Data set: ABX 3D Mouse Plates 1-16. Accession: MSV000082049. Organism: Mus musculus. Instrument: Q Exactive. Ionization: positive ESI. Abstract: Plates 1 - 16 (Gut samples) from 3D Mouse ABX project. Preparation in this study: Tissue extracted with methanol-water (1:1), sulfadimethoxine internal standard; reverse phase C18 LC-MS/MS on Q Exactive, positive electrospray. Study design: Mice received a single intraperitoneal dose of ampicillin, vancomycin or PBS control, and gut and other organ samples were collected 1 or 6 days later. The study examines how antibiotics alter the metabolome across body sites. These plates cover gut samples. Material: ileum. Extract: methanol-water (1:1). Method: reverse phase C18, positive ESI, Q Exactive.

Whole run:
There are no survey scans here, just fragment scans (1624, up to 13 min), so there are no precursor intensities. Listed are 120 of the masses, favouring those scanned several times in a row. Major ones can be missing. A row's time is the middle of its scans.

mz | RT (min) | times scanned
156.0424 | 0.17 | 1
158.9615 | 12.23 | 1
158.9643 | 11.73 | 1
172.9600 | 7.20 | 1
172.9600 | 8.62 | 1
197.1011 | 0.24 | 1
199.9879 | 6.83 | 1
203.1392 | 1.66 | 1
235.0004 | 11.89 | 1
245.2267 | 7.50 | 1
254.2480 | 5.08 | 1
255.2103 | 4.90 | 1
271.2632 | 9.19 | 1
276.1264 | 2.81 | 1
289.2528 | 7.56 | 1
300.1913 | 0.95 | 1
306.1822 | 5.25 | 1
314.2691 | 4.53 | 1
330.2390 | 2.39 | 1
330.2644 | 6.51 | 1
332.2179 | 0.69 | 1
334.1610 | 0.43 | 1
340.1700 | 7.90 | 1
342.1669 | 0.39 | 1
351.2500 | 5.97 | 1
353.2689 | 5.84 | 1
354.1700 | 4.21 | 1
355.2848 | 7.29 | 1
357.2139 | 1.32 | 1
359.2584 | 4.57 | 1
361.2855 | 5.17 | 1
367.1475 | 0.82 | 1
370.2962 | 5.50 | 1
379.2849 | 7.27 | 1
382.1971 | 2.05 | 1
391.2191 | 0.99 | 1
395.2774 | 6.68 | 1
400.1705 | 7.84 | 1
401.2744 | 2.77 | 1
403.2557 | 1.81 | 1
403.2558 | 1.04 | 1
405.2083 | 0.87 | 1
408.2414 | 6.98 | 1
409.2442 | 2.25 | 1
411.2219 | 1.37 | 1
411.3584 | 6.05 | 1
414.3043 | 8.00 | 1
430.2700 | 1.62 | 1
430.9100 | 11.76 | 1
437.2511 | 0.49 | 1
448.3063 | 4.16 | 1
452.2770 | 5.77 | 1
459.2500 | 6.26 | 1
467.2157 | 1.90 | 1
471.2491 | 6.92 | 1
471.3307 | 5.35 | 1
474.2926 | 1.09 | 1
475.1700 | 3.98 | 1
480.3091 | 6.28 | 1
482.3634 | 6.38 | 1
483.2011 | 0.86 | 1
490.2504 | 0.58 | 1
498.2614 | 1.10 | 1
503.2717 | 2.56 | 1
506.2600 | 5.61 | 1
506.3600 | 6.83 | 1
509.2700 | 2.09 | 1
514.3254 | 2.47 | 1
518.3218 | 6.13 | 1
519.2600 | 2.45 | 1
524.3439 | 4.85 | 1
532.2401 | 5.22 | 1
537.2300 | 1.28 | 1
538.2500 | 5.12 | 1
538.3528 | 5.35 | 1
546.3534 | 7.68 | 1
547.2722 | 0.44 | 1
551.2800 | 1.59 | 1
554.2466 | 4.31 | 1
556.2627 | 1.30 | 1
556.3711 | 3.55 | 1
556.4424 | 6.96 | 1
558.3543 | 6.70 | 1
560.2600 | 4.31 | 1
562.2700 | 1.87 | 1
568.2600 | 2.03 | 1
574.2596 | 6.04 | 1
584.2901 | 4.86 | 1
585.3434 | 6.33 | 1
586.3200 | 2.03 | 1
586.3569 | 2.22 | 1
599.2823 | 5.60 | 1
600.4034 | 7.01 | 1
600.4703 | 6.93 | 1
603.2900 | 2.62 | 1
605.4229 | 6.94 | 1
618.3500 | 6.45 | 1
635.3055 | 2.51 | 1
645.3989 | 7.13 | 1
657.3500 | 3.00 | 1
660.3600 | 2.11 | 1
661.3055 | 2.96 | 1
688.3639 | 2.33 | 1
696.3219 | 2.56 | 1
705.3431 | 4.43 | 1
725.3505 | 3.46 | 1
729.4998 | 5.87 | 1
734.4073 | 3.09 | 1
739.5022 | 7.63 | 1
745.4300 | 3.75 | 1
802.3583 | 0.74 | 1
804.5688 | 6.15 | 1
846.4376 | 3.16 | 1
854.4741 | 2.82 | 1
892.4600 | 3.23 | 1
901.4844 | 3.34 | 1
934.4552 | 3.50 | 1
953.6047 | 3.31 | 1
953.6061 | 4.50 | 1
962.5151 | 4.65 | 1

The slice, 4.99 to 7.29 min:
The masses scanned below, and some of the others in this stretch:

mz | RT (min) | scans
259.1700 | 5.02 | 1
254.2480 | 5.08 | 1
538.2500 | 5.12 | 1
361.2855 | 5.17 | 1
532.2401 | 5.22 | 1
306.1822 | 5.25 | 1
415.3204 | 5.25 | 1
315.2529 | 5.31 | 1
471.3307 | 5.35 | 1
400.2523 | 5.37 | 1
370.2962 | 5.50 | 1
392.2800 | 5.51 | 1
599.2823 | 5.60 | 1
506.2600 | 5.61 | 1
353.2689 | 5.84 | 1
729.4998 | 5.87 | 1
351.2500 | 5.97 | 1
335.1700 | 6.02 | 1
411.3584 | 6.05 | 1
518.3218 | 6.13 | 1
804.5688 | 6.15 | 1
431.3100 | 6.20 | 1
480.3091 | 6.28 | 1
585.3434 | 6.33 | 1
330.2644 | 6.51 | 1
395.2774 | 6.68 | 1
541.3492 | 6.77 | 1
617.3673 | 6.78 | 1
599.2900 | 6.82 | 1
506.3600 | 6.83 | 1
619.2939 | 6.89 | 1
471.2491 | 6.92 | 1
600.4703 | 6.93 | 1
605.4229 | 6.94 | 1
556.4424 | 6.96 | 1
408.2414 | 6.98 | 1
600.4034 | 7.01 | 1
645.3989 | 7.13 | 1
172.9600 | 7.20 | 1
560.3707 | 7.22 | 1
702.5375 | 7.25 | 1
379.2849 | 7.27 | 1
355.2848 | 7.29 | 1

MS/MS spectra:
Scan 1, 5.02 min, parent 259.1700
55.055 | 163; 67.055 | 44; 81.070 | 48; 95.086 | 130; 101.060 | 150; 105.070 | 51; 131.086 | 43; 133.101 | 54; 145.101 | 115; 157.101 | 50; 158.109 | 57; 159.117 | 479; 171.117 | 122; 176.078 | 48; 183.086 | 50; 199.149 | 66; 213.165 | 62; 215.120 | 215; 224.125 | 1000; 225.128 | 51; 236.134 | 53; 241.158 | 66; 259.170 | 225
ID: The ion is C17H23O2+.

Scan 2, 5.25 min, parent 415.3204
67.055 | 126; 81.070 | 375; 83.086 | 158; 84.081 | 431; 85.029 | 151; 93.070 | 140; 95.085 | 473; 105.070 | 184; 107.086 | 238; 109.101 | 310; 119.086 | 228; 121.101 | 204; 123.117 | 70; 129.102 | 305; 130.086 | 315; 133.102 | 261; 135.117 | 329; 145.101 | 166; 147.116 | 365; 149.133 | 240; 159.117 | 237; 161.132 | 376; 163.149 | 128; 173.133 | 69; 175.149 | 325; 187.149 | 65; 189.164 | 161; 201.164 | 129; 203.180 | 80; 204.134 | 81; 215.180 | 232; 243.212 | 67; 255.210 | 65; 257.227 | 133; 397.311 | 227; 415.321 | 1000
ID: Precursor loses H2O to 397.311. Low-mass fragments fit 173.133 C13H17+, 163.149 C12H19+, 161.132 C12H17+, 159.117 C12H15+, 149.133 C11H17+, 147.116 C11H15+, 145.101 C11H13+, 135.117 C10H15+, 133.102 C10H13+, 130.086 C6H12NO2+, 129.102 C6H13N2O+, 123.117 C9H15+, 121.101 C9H13+, 119.086 C9H11+, 109.101 C8H13+, 107.086 C8H11+, 105.070 C8H9+, 95.085 C7H11+, 93.070 C7H9+, 85.029 C4H5O2+, 84.081 C5H10N+, 83.086 C6H11+, 81.070 C6H9+, 67.055 C5H7+.

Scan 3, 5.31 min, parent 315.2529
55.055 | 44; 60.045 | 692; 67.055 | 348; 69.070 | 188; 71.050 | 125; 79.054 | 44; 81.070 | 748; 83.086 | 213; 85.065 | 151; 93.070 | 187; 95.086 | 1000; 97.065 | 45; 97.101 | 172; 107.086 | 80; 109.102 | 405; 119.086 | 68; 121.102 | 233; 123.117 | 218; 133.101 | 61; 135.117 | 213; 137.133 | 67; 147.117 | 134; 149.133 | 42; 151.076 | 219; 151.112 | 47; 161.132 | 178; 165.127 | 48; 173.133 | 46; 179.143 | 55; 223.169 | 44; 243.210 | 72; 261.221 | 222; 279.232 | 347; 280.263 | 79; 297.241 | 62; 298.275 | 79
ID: Tentatively the lipid FA 18:1;O2 (C18H34O4, [M+H]+).
Annotated peaks:
55.055: C4H7+
67.055: C5H7+
69.070: C5H9+
71.050: C4H7O+
79.054: C6H7+
81.070: C6H9+
83.086: C6H11+
85.065: C5H9O+
93.070: C7H9+
95.086: C7H11+
97.065: C6H9O+
97.101: C7H13+
107.086: C8H11+
109.102: C8H13+
119.086: C9H11+
121.102: C9H13+
123.117: C9H15+ loss of C9H20O4
133.101: C10H13+
135.117: C10H15+
137.133: C10H17+ loss of C8H18O4
147.117: C11H15+
149.133: C11H17+
151.076: C9H11O2+
151.112: C10H15O+
161.132: C12H17+
165.127: C11H17O+
173.133: C13H17+
243.210: C18H27+
261.221: C18H29O+ loss of 3 H2O
279.232: C18H31O2+ loss of 2 H2O

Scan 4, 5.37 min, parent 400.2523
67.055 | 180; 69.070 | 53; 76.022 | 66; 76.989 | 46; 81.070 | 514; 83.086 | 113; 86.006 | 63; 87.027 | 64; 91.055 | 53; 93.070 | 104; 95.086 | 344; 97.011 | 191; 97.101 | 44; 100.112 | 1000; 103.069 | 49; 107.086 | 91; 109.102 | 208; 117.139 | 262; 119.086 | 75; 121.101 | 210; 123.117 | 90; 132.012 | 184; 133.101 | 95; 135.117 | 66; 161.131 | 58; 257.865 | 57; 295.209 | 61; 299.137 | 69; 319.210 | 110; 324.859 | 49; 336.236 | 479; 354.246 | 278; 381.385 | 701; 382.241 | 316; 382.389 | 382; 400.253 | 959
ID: The ion is C21H38NO4S+. A better scan would help confirm this.
Annotated peaks:
67.055: C5H7+
69.070: C5H9+
76.022: C2H6NS+
81.070: C6H9+
83.086: C6H11+
86.006: C3H4NS+
87.027: C4H7S+
91.055: C7H7+
93.070: C7H9+
95.086: C7H11+
97.011: C5H5S+
97.101: C7H13+
100.112: C6H14N+
107.086: C8H11+
109.102: C8H13+
119.086: C9H11+
121.101: C9H13+
123.117: C9H15+
132.012: C4H6NO2S+
133.101: C10H13+
135.117: C10H15+
295.209: C18H31OS+ loss of C3H7NO3
319.210: C20H31OS+
336.236: C20H34NOS+ loss of CH2O2 + H2O
354.246: C20H36NO2S+ loss of CH2O2
382.241: C21H36NO3S+ loss of H2O
400.253: C21H38NO4S+ (precursor)

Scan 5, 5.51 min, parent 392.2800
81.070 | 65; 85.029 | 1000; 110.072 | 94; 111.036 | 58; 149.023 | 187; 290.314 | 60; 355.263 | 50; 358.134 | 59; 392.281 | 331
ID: Tentative composition C23H38NO4+.
Annotated peaks:
81.070: C6H9+
85.029: C4H5O2+
149.023: C8H5O3+
392.281: C23H38NO4+ (precursor)

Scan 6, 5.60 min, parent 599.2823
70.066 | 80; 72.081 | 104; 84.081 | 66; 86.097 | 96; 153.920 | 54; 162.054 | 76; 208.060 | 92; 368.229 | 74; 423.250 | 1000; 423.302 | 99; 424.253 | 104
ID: C31H44NaO10+; most likely C31H44O10 as [M+Na]+. No structure assigned. Another ion of the same compound would help confirm this.
Annotated peaks:
423.250: C25H36NaO4+ loss of C6H8O6

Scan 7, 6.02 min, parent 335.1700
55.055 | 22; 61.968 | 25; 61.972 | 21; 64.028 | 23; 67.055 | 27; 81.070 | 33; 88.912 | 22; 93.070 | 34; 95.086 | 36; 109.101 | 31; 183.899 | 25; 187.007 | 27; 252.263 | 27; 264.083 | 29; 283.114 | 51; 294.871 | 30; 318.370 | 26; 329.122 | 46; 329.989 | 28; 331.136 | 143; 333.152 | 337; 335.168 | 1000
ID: Low-mass fragments fit 109.101 C8H13+, 95.086 C7H11+, 93.070 C7H9+, 81.070 C6H9+, 67.055 C5H7+, 55.055 C4H7+.

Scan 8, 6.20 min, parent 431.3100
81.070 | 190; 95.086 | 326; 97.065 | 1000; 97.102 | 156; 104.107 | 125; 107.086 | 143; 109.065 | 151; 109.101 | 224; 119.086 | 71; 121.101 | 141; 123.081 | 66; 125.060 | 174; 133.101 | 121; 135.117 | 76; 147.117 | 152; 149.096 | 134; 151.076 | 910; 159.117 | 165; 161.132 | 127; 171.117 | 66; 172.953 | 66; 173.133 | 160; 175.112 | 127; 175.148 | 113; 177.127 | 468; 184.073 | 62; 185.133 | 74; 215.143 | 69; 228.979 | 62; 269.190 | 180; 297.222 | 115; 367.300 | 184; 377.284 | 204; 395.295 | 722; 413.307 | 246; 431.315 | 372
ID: Low-mass fragments fit 173.133 C13H17+, 171.117 C13H15+, 161.132 C12H17+, 159.117 C12H15+, 147.117 C11H15+, 135.117 C10H15+, 133.101 C10H13+, 125.060 C7H9O2+, 123.081 C8H11O+, 121.101 C9H13+, 119.086 C9H11+, 109.101 C8H13+, 109.065 C7H9O+, 107.086 C8H11+, 104.107 C5H14NO+, 97.102 C7H13+, 97.065 C6H9O+, 95.086 C7H11+, 81.070 C6H9+.

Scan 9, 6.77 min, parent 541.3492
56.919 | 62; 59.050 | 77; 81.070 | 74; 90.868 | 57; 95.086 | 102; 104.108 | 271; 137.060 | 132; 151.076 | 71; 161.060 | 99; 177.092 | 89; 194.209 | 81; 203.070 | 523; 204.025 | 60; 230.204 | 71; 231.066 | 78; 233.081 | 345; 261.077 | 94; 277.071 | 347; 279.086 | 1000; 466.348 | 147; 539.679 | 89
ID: Low-mass fragments fit 151.076 C9H11O2+, 104.108 C5H14NO+, 95.086 C7H11+, 81.070 C6H9+, 59.050 C3H7O+.

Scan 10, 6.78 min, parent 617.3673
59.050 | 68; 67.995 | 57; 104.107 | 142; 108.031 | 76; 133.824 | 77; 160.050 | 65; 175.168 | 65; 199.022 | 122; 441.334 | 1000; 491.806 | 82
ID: Precursor loses C6H8O6 to 441.334. Low-mass fragments fit 104.107 C5H14NO+, 59.050 C3H7O+.

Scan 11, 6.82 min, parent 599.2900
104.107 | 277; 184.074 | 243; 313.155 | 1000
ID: Low-mass fragments fit 104.107 C5H14NO+. Formula candidates: C31H43N4O6S+ 0.11.

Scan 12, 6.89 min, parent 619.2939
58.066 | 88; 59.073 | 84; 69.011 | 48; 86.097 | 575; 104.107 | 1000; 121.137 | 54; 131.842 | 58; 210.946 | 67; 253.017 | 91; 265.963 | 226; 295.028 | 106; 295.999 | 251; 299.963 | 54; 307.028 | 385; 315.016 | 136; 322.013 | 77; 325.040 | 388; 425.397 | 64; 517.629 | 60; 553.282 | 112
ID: Low-mass fragments fit 104.107 C5H14NO+, 86.097 C5H12N+, 58.066 C3H8N+.

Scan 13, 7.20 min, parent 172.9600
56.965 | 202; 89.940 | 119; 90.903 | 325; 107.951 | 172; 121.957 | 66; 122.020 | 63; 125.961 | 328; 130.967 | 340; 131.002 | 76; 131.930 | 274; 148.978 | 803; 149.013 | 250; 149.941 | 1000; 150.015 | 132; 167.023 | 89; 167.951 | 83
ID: Reads as inorganic or metal-containing ion.

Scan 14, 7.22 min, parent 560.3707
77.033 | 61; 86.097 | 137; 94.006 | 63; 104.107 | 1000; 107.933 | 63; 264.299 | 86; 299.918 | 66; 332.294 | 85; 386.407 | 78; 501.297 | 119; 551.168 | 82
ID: Tentative composition C27H56NNaO7P+. Likely class: Glycerophospholipids.
Annotated peaks:
86.097: C5H12N+
104.107: C5H14NO+
332.294: C20H39NNaO+
501.297: C24H47NaO7P+ loss of C3H9N

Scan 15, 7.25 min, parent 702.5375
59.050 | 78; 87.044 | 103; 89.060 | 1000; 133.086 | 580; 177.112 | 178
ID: Tentative composition C35H76NO12+.
Possible structures for C35H72O12 [M+NH4]+ (probability):
CCCCCCCCCCCCCOCCOCCOCCOCCOCCOCCOCCOCCOCCOCCOCCO: 0.41
other: 0.59
Annotated peaks:
59.050: C3H7O+
87.044: C4H7O2+
89.060: C4H9O2+
133.086: C6H13O3+
177.112: C8H17O4+

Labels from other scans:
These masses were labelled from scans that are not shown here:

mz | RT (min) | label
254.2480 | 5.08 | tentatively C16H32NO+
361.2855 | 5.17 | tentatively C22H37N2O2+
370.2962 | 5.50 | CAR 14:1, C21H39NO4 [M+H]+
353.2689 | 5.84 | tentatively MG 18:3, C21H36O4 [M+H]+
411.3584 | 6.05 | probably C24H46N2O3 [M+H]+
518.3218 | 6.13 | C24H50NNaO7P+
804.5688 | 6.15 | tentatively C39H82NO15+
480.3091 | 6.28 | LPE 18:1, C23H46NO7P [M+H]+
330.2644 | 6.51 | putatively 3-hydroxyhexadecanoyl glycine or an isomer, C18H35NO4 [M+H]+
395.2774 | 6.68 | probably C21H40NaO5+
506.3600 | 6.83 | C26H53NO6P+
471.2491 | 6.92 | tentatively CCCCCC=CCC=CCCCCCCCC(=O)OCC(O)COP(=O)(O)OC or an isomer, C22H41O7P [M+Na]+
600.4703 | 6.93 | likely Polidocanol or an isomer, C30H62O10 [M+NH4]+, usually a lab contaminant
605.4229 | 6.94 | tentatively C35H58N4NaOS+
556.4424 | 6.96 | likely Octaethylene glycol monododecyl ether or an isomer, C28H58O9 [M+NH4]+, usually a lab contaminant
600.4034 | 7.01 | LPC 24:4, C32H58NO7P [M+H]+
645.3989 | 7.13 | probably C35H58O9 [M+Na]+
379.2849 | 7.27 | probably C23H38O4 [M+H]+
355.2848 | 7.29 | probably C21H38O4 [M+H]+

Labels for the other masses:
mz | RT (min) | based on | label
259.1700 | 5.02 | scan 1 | probably C17H23O2+
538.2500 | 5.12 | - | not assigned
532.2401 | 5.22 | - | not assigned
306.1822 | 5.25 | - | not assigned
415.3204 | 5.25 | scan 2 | not assigned
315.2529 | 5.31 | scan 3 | tentatively FA 18:1;O2, C18H34O4 [M+H]+
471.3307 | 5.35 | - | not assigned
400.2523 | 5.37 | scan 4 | probably C21H38NO4S+
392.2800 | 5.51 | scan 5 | tentatively C23H38NO4+
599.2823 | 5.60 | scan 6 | probably C31H44O10 [M+Na]+
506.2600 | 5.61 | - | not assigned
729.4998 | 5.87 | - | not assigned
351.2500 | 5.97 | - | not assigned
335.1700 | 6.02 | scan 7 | not assigned
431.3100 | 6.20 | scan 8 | not assigned
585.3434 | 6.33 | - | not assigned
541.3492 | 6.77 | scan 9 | not assigned
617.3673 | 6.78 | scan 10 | not assigned
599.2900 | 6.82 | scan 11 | not assigned
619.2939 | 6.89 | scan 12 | not assigned
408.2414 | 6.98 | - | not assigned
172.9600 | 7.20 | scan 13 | probably an inorganic or metal-containing ion
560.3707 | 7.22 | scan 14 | tentatively C27H56NNaO7P+
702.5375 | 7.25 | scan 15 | tentatively C35H76NO12+